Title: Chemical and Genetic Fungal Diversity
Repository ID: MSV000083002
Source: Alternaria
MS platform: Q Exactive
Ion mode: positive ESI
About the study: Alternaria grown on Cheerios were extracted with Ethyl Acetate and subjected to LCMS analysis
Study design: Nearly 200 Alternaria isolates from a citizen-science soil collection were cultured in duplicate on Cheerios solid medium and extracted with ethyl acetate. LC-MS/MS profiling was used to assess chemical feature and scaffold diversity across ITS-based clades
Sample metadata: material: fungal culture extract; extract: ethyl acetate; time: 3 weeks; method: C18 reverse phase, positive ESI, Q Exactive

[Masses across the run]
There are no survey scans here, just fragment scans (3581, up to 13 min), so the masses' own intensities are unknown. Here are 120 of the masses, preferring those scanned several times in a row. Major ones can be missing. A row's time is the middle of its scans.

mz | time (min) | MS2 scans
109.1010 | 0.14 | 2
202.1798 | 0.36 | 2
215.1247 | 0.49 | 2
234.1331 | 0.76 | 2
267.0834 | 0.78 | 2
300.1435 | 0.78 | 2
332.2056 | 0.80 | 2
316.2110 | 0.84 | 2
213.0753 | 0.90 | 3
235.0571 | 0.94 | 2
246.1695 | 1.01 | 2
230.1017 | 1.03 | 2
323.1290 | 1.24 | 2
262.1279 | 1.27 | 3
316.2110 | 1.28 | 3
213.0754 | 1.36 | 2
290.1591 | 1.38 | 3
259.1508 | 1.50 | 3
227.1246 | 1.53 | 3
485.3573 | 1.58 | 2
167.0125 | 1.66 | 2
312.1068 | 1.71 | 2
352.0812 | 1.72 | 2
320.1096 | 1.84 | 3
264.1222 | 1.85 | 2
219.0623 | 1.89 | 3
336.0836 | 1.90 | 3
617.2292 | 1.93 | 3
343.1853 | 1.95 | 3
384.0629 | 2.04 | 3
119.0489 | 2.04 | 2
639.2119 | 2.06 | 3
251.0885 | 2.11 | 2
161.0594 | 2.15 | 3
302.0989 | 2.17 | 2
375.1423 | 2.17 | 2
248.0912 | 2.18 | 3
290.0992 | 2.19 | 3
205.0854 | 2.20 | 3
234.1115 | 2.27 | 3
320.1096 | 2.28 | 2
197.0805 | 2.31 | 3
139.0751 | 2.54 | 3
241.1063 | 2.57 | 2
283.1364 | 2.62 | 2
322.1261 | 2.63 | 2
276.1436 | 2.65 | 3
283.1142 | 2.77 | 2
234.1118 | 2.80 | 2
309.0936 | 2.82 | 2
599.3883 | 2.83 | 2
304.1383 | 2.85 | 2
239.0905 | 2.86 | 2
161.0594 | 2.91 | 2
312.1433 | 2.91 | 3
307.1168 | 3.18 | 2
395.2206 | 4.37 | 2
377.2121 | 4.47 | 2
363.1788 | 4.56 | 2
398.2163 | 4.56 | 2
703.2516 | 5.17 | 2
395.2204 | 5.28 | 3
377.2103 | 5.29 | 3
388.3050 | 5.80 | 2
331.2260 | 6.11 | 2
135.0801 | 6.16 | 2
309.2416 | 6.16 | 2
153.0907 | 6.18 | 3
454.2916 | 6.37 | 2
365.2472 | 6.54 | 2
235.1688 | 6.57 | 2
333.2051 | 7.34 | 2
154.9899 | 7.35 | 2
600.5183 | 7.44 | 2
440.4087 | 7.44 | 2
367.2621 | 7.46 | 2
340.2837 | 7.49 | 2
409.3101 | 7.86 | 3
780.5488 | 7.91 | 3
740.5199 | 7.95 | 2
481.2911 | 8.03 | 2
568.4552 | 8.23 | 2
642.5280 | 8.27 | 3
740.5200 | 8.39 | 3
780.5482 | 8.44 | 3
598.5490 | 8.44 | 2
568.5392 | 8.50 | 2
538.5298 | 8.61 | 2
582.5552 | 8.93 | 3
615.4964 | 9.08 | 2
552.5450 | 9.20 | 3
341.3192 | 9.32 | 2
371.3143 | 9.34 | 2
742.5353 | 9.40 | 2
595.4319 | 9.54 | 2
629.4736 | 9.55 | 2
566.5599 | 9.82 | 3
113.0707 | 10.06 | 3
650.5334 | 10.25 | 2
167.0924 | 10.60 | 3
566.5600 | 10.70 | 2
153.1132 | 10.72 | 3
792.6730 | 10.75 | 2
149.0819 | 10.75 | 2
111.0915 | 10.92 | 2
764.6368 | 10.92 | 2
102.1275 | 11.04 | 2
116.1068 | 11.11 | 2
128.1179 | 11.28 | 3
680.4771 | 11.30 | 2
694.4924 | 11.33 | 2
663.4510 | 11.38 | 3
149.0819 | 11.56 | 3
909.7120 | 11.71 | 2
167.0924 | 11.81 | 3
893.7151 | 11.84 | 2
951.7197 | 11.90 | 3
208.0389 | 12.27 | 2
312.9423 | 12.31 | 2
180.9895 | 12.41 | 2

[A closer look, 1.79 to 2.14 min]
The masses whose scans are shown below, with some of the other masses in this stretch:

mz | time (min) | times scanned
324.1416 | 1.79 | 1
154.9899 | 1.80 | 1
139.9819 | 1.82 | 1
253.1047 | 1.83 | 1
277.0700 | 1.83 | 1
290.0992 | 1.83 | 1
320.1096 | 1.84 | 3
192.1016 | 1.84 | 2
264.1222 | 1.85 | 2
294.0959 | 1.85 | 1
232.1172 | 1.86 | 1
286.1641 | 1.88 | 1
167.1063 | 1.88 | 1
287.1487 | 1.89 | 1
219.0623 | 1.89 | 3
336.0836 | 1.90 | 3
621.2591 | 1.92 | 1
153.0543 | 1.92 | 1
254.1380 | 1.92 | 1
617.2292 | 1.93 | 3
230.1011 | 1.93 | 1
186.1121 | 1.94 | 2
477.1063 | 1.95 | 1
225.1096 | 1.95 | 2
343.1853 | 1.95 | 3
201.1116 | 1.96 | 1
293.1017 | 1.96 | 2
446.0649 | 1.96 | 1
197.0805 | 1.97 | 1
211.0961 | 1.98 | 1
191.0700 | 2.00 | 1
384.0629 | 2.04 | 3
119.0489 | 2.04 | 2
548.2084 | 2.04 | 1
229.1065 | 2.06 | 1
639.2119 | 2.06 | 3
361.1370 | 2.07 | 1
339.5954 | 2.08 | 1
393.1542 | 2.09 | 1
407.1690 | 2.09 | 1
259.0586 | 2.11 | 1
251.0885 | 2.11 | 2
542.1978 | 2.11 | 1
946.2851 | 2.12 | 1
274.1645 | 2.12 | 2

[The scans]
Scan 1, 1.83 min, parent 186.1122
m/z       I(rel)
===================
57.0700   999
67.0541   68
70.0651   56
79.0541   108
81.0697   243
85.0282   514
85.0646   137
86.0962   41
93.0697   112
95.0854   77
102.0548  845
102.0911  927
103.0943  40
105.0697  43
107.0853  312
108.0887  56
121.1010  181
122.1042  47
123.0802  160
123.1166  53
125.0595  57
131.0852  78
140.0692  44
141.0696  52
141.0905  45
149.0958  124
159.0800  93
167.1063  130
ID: Likely formula C9H15NO3 ([M+H]+, ion C9H16NO3+).
Peaks:
57.0700 C4H9+
67.0541 C5H7+
70.0651 C4H8N+
79.0541 C6H7+
81.0697 C6H9+
85.0282 C4H5O2+
85.0646 C5H9O+
86.0962 C5H12N+
93.0697 C7H9+ (loss of C2H7NO3)
95.0854 C7H11+ (loss of C2H5NO3)
102.0548 C4H8NO2+ (loss of C5H8O)
102.0911 C5H12NO+ (loss of C4H4O2)
105.0697 C8H9+
107.0853 C8H11+ (loss of CH5NO3)
123.0802 C8H11O+ (loss of CH5NO2)
125.0595 C7H9O2+ (loss of C2H7NO)
141.0905 C8H13O2+ (loss of CH3NO)
Possible structures for C9H15NO3 [M+H]+ (probability):
CC(=O)CC(=O)NC(=O)CC(C)C (in silico), p=0.07
2-methyl-N-(3-oxobutanoyl)butanamide, CCC(C)C(=O)NC(=O)CC(C)=O, p=0.06
N-(3-oxobutanoyl)pentanamide, CCCCC(=O)NC(=O)CC(C)=O, p=0.04
other, p=0.83

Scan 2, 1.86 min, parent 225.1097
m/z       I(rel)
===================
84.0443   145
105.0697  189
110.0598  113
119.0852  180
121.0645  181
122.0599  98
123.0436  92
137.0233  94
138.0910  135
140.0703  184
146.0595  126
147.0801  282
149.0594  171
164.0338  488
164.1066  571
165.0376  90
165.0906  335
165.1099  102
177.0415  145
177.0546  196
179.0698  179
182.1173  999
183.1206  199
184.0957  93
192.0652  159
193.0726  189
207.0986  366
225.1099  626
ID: Ion formula probably C10H18NaO4+. A better scan would help confirm this.

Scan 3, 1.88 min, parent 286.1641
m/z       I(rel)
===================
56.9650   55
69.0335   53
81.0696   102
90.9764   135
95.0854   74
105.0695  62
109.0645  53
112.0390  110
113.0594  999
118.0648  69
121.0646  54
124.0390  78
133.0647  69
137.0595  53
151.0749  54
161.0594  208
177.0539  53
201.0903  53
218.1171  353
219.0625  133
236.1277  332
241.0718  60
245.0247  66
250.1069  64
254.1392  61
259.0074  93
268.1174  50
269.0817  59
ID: Ion formula probably C14H24NO5+.
Peaks:
69.0335 C4H5O+
81.0696 C6H9+
95.0854 C7H11+
105.0695 C8H9+
109.0645 C7H9O+
112.0390 C5H6NO2+
113.0594 C6H9O2+
118.0648 C8H8N+
121.0646 C8H9O+
124.0390 C6H6NO2+
133.0647 C9H9O+
137.0595 C8H9O2+
151.0749 C9H11O2+
201.0903 C13H13O2+
218.1171 C13H16NO2+
236.1277 C13H18NO3+

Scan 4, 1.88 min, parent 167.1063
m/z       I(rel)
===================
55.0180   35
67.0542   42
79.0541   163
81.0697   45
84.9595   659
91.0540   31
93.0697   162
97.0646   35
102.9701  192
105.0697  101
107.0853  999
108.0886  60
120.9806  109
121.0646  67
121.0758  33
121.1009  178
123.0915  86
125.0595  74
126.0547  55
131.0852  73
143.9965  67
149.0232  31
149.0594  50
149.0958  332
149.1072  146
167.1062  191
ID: Ion formula C10H15O2+; adduct and structure open.
Peaks:
67.0542 C5H7+
79.0541 C6H7+ (loss of C4H8O2)
81.0697 C6H9+ (loss of C4H6O2)
93.0697 C7H9+ (loss of C3H6O2)
105.0697 C8H9+ (loss of C2H6O2)
107.0853 C8H11+ (loss of C2H4O2)
121.0646 C8H9O+ (loss of C2H6O)
125.0595 C7H9O2+ (loss of C3H6)
131.0852 C10H11+ (loss of 2 H2O)
149.0958 C10H13O+ (loss of H2O)
167.1062 C10H15O2+ (precursor)

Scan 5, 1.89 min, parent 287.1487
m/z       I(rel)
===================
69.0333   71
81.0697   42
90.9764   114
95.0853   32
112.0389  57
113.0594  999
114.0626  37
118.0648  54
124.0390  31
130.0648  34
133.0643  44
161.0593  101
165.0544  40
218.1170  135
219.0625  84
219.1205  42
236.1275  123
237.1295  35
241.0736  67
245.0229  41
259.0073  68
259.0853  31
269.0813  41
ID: [M+H]+ of C14H22O6; best candidate, uncertain: C=C(C)C(=O)OCCOCCOCCOC(=O)C(=C)C. A better scan would help confirm this.
Peaks:
69.0333 C4H5O+
81.0697 C6H9+
113.0594 C6H9O2+
133.0643 C9H9O+
Possible structures for C14H22O6 [M+H]+ (probability):
C=C(C)C(=O)OCCOCCOCCOC(=O)C(=C)C, p=0.59
other, p=0.41

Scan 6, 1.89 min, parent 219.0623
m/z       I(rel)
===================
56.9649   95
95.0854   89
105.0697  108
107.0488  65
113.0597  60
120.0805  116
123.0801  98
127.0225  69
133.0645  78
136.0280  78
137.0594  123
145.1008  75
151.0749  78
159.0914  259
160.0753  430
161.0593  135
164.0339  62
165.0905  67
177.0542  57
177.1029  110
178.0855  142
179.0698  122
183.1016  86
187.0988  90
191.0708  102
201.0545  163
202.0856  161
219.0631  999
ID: Low-mass fragments fit 123.0801 C8H11O+, 113.0597 C6H9O2+, 107.0488 C7H7O+, 105.0697 C8H9+, 95.0854 C7H11+.

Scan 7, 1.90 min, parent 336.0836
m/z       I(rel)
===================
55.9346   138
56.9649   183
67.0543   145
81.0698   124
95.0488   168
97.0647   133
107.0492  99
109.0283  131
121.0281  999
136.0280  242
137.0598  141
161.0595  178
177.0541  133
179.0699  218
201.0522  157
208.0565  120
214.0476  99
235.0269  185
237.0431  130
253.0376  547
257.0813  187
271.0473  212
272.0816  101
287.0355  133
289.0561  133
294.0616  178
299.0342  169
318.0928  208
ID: Likely formula C14H19NO6 ([M+K]+, ion C14H19KNO6+). This ion alone may not settle the call.
Peaks:
67.0543 C5H7+
81.0698 C6H9+
95.0488 C6H7O+
97.0647 C6H9O+
107.0492 C7H7O+
109.0283 C6H5O2+
121.0281 C7H5O2+
137.0598 C8H9O2+
161.0595 C10H9O2+
177.0541 C10H9O3+
179.0699 C10H11O3+
201.0522 C7H14KO4+
214.0476 C7H13KNO4+
257.0813 C13H16KNO2+•

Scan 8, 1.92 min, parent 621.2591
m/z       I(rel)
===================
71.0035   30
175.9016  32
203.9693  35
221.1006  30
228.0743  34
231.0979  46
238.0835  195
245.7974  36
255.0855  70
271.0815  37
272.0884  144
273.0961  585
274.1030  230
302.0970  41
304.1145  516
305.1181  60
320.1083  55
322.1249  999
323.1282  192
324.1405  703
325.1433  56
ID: Formula candidates: C25H41N4O14+ 0.12.

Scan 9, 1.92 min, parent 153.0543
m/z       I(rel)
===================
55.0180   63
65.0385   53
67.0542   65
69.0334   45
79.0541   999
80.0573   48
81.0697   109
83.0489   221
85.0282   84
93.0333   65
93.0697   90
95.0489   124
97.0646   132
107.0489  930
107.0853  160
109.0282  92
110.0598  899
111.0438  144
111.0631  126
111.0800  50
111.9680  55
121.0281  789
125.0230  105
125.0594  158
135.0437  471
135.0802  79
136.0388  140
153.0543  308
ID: Ion formula C8H9O3+; adduct and structure open.
Peaks:
55.0180 C3H3O+ (loss of C5H6O2)
65.0385 C5H5+ (loss of C3H4O3)
67.0542 C5H7+ (loss of C3H2O3)
69.0334 C4H5O+ (loss of C4H4O2)
79.0541 C6H7+ (loss of C2H2O3)
81.0697 C6H9+ (loss of C2O3)
83.0489 C5H7O+ (loss of C3H2O2)
85.0282 C4H5O2+ (loss of C4H4O)
93.0333 C6H5O+ (loss of C2H4O2)
95.0489 C6H7O+ (loss of C2H2O2)
97.0646 C6H9O+ (loss of C2O2)
107.0489 C7H7O+ (loss of CH2O2)
109.0282 C6H5O2+ (loss of C2H4O)
111.0438 C6H7O2+ (loss of C2H2O)
121.0281 C7H5O2+ (loss of CH4O)
125.0230 C6H5O3+ (loss of C2H4)
125.0594 C7H9O2+ (loss of CO)
135.0437 C8H7O2+ (loss of H2O)
153.0543 C8H9O3+ (precursor)

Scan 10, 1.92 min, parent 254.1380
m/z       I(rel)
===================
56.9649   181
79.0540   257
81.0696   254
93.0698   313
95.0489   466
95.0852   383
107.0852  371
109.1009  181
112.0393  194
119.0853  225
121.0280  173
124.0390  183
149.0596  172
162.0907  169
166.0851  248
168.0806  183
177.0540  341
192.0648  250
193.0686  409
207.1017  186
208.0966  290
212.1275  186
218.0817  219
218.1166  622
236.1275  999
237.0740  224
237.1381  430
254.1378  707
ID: Likely formula C13H19NO4 ([M+H]+, ion C13H20NO4+).
Peaks:
79.0540 C6H7+
81.0696 C6H9+
93.0698 C7H9+
95.0489 C6H7O+
95.0852 C7H11+
107.0852 C8H11+
109.1009 C8H13+
112.0393 C5H6NO2+
119.0853 C9H11+
121.0280 C7H5O2+
124.0390 C6H6NO2+
149.0596 C9H9O2+
162.0907 C10H12NO+ (loss of C3H8O3)
166.0851 C9H12NO2+ (loss of C4H8O2)
168.0806 C12H10N+
177.0540 C10H9O3+
192.0648 C10H10NO3+
207.1017 C12H15O3+ (loss of CH5NO)
208.0966 C11H14NO3+ (loss of C2H6O)
212.1275 C11H18NO3+ (loss of C2H2O)
218.1166 C13H16NO2+ (loss of 2 H2O)
236.1275 C13H18NO3+ (loss of H2O)
254.1378 C13H20NO4+ (precursor)

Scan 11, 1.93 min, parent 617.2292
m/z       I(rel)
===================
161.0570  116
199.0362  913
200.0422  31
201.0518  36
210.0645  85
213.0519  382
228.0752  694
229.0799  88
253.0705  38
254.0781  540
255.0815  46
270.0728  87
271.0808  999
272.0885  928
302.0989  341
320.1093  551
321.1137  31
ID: Elutes with scan 7, and the two masses fit one molecule, C14H19NO6, as [M+K]+ there and [2M+Na]+ here. So this ion is probably C28H38N2NaO12+.
Peaks:
161.0570 C8H10NaO2+
199.0362 C10H8NaO3+
213.0519 C11H10NaO3+
228.0752 C12H13NaO3+•
254.0781 C13H13NNaO3+
270.0728 C13H13NNaO4+
271.0808 C12H15O7+
272.0885 C13H15NNaO4+
302.0989 C14H17NNaO5+
320.1093 C14H19NNaO6+

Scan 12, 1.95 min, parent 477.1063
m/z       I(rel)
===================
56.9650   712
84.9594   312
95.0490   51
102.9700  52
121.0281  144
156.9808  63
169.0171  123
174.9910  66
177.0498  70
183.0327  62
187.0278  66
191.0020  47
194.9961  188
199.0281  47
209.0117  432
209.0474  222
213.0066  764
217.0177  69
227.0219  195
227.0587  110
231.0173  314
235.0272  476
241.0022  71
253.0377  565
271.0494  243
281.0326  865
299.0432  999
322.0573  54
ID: Likely metal adduct ion.

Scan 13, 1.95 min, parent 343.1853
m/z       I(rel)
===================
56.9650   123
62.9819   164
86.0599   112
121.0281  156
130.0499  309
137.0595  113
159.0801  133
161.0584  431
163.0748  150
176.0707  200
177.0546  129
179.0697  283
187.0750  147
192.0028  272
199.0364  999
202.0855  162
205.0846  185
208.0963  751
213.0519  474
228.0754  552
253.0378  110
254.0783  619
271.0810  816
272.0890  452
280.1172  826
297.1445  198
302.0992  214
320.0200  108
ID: Likely formula C16H23NO6 ([M+NH4]+, ion C16H27N2O6+).
Peaks:
86.0599 C4H8NO+
121.0281 C7H5O2+
130.0499 C5H8NO3+
137.0595 C8H9O2+
159.0801 C11H11O+
161.0584 C10H9O2+
163.0748 C10H11O2+
176.0707 C10H10NO2+
177.0546 C10H9O3+
179.0697 C10H11O3+
187.0750 C12H11O2+
208.0963 C11H14NO3+
254.0783 C12H14O6+•
280.1172 C14H18NO5+
297.1445 C14H21N2O5+ (loss of C2H6O)

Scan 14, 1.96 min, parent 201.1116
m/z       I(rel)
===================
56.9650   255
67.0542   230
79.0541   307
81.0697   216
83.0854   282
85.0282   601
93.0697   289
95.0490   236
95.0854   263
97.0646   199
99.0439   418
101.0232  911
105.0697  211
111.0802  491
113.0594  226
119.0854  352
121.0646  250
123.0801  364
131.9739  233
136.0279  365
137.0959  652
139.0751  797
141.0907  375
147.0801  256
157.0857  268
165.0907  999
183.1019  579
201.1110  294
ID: Ion formula C10H17O4+; adduct and structure open.
Peaks:
67.0542 C5H7+
79.0541 C6H7+
81.0697 C6H9+
83.0854 C6H11+
85.0282 C4H5O2+
93.0697 C7H9+
95.0490 C6H7O+
95.0854 C7H11+
97.0646 C6H9O+
99.0439 C5H7O2+
101.0232 C4H5O3+
105.0697 C8H9+
111.0802 C7H11O+ (loss of C3H6O3)
113.0594 C6H9O2+ (loss of C4H8O2)
119.0854 C9H11+
121.0646 C8H9O+
123.0801 C8H11O+ (loss of C2H6O3)
137.0959 C9H13O+ (loss of CH2O2 + H2O)
139.0751 C8H11O2+ (loss of C2H6O2)
141.0907 C8H13O2+ (loss of C2H4O2)
147.0801 C10H11O+ (loss of 3 H2O)
157.0857 C8H13O3+ (loss of C2H4O)
165.0907 C10H13O2+ (loss of 2 H2O)
183.1019 C10H15O3+ (loss of H2O)
201.1110 C10H17O4+ (precursor)

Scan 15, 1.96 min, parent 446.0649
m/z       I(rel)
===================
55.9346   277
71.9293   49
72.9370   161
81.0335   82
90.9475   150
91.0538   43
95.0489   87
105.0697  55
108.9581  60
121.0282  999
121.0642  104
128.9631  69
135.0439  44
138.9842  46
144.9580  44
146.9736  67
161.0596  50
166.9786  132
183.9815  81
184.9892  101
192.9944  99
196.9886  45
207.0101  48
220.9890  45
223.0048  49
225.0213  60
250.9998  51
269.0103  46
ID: Low-mass fragments fit 121.0642 C8H9O+, 105.0697 C8H9+, 95.0489 C6H7O+, 81.0335 C5H5O+.

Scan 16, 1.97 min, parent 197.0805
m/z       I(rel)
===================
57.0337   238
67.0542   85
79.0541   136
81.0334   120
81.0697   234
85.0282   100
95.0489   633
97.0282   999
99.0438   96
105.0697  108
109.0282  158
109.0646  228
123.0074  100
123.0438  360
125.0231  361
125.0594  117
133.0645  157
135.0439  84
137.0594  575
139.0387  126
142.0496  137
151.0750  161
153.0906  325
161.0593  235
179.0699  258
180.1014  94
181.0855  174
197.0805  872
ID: Ion formula C10H13O4+; adduct and structure open.
Peaks:
57.0337 C3H5O+
67.0542 C5H7+
79.0541 C6H7+
81.0334 C5H5O+
81.0697 C6H9+
85.0282 C4H5O2+
95.0489 C6H7O+
97.0282 C5H5O2+
99.0438 C5H7O2+ (loss of C5H6O2)
105.0697 C8H9+ (loss of C2H4O4)
109.0282 C6H5O2+ (loss of C4H8O2)
109.0646 C7H9O+ (loss of C3H4O3)
123.0438 C7H7O2+ (loss of C3H6O2)
125.0231 C6H5O3+ (loss of C4H8O)
125.0594 C7H9O2+ (loss of C3H4O2)
133.0645 C9H9O+ (loss of CH2O2 + H2O)
135.0439 C8H7O2+ (loss of C2H6O2)
137.0594 C8H9O2+ (loss of C2H4O2)
139.0387 C7H7O3+ (loss of C3H6O)
151.0750 C9H11O2+ (loss of CH2O2)
153.0906 C9H13O2+ (loss of CO2)
161.0593 C10H9O2+ (loss of 2 H2O)
179.0699 C10H11O3+ (loss of H2O)
197.0805 C10H13O4+ (precursor)

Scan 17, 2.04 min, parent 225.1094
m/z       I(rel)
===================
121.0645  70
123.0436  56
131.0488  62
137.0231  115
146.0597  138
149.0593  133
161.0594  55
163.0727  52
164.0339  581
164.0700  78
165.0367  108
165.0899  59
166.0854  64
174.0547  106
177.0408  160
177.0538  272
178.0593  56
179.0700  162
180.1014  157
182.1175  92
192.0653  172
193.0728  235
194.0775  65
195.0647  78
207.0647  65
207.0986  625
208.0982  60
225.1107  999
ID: Ion formula probably C10H18NaO4+. A better scan would help confirm this.

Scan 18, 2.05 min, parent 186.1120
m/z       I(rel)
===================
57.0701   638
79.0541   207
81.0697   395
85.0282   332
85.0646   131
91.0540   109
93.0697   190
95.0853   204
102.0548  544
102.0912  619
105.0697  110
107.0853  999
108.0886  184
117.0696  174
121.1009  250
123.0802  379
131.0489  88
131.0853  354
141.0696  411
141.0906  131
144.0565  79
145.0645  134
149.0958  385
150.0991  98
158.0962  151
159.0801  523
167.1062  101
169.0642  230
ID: Likely formula C9H15NO3 ([M+H]+, ion C9H16NO3+).
Peaks:
57.0701 C4H9+
79.0541 C6H7+
81.0697 C6H9+
85.0282 C4H5O2+
85.0646 C5H9O+
91.0540 C7H7+
93.0697 C7H9+ (loss of C2H7NO3)
95.0853 C7H11+ (loss of C2H5NO3)
102.0548 C4H8NO2+ (loss of C5H8O)
102.0912 C5H12NO+ (loss of C4H4O2)
105.0697 C8H9+
107.0853 C8H11+ (loss of CH5NO3)
123.0802 C8H11O+ (loss of CH5NO2)
141.0906 C8H13O2+ (loss of CH3NO)

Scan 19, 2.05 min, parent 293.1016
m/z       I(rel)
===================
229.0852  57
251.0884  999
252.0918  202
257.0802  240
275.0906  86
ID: Ion formula C15H17O6+; adduct and structure open. Much of the strong signal is not assigned to this ion.

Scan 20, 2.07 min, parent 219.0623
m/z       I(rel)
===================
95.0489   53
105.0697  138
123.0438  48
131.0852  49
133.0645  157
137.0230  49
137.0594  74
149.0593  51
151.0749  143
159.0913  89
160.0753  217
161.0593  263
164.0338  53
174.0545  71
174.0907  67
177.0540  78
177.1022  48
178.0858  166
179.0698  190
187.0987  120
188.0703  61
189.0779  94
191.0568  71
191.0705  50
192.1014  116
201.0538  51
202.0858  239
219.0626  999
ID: Ion formula probably C10H12NaO4+. A better scan would help confirm this.

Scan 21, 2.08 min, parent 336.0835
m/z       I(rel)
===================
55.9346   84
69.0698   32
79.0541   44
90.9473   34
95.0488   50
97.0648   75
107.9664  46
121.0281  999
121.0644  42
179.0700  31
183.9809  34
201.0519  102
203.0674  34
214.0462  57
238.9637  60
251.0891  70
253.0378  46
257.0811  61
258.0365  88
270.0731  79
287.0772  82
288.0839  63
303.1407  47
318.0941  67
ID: Likely formula C14H19NO6 ([M+K]+, ion C14H19KNO6+). This ion alone may not settle the call.
Peaks:
79.0541 C6H7+
95.0488 C6H7O+
97.0648 C6H9O+
121.0281 C7H5O2+
121.0644 C8H9O+
201.0519 C7H14KO4+
214.0462 C7H13KNO4+
258.0365 C8H13KNO6+ (loss of C6H6)
270.0731 C10H17KNO5+ (loss of C4H2O)

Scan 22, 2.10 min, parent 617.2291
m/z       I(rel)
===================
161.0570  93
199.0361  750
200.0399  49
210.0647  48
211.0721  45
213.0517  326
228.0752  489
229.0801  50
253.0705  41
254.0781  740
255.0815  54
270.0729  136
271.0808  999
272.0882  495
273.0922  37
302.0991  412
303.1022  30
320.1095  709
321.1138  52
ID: Comes out with scan 7, and together they fit one molecule, C14H19NO6, as [M+K]+ there and [2M+Na]+ here. The ion is then C28H38N2NaO12+.
Peaks:
161.0570 C8H10NaO2+
199.0361 C10H8NaO3+
211.0721 C12H12NaO2+
213.0517 C11H10NaO3+
228.0752 C12H13NaO3+•
253.0705 C12H13O6+
254.0781 C13H13NNaO3+
270.0729 C13H13NNaO4+
271.0808 C12H15O7+
272.0882 C13H15NNaO4+
302.0991 C14H17NNaO5+
320.1095 C14H19NNaO6+

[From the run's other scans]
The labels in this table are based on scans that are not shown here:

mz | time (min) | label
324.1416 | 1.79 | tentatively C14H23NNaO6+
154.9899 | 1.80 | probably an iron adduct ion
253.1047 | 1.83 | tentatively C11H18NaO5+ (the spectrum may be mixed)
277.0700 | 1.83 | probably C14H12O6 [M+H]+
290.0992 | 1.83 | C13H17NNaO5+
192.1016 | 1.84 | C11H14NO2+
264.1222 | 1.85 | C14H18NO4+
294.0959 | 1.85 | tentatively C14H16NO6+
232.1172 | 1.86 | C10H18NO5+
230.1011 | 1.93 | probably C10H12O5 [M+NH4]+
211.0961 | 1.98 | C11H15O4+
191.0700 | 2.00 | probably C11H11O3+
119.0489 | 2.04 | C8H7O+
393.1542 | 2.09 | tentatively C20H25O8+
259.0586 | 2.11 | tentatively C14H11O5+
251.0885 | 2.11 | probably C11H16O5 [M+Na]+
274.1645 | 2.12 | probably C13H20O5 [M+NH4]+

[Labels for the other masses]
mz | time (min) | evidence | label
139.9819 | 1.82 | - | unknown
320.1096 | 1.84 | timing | probably [M+Na]+ of the molecule that gives 336.0836 (C14H19NO6)
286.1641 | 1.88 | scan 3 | tentatively C14H24NO5+
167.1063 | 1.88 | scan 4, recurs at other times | C10H15O2+ (perhaps background, or a peak's tail)
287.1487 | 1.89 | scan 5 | tentatively C=C(C)C(=O)OCCOCCOCCOC(=O)C(=C)C, C14H22O6 [M+H]+, usually a lab contaminant
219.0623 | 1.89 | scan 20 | tentatively C10H12NaO4+
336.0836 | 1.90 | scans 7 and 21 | probably C14H19NO6 [M+K]+
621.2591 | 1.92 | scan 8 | unknown
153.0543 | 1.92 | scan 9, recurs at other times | C8H9O3+ (perhaps background, or a peak's tail)
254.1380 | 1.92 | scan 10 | probably C13H19NO4 [M+H]+
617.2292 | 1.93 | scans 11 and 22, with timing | probably [2M+Na]+ of the molecule that gives 336.0836 (C14H19NO6)
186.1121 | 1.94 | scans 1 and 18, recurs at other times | probably C9H15NO3 [M+H]+ (perhaps background, or a peak's tail)
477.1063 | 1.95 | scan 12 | probably a metal adduct ion
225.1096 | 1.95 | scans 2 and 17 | tentatively C10H18NaO4+
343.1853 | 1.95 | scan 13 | probably C16H23NO6 [M+NH4]+
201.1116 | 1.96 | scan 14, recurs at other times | C10H17O4+ (perhaps background, or a peak's tail)
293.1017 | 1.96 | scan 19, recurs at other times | probably C15H17O6+ (the spectrum may be mixed) (perhaps background, or a peak's tail)
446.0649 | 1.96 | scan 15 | unknown
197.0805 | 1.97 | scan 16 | C10H13O4+
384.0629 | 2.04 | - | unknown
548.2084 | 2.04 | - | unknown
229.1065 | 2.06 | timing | probably [M+H]+ of the molecule that gives 251.0885 (C11H16O5)
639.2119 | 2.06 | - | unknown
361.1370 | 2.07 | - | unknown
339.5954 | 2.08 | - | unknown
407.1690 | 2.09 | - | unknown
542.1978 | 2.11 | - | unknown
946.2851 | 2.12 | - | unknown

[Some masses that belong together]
- At 1.90 min, 3 masses probably come from one molecule, C14H19NO6: 336.0836 [M+K]+, 320.1096 [M+Na]+ and 617.2292 [2M+Na]+.
- At 2.11 min, 2 masses probably come from one molecule, C11H16O5: 251.0885 [M+Na]+ and 229.1065 [M+H]+.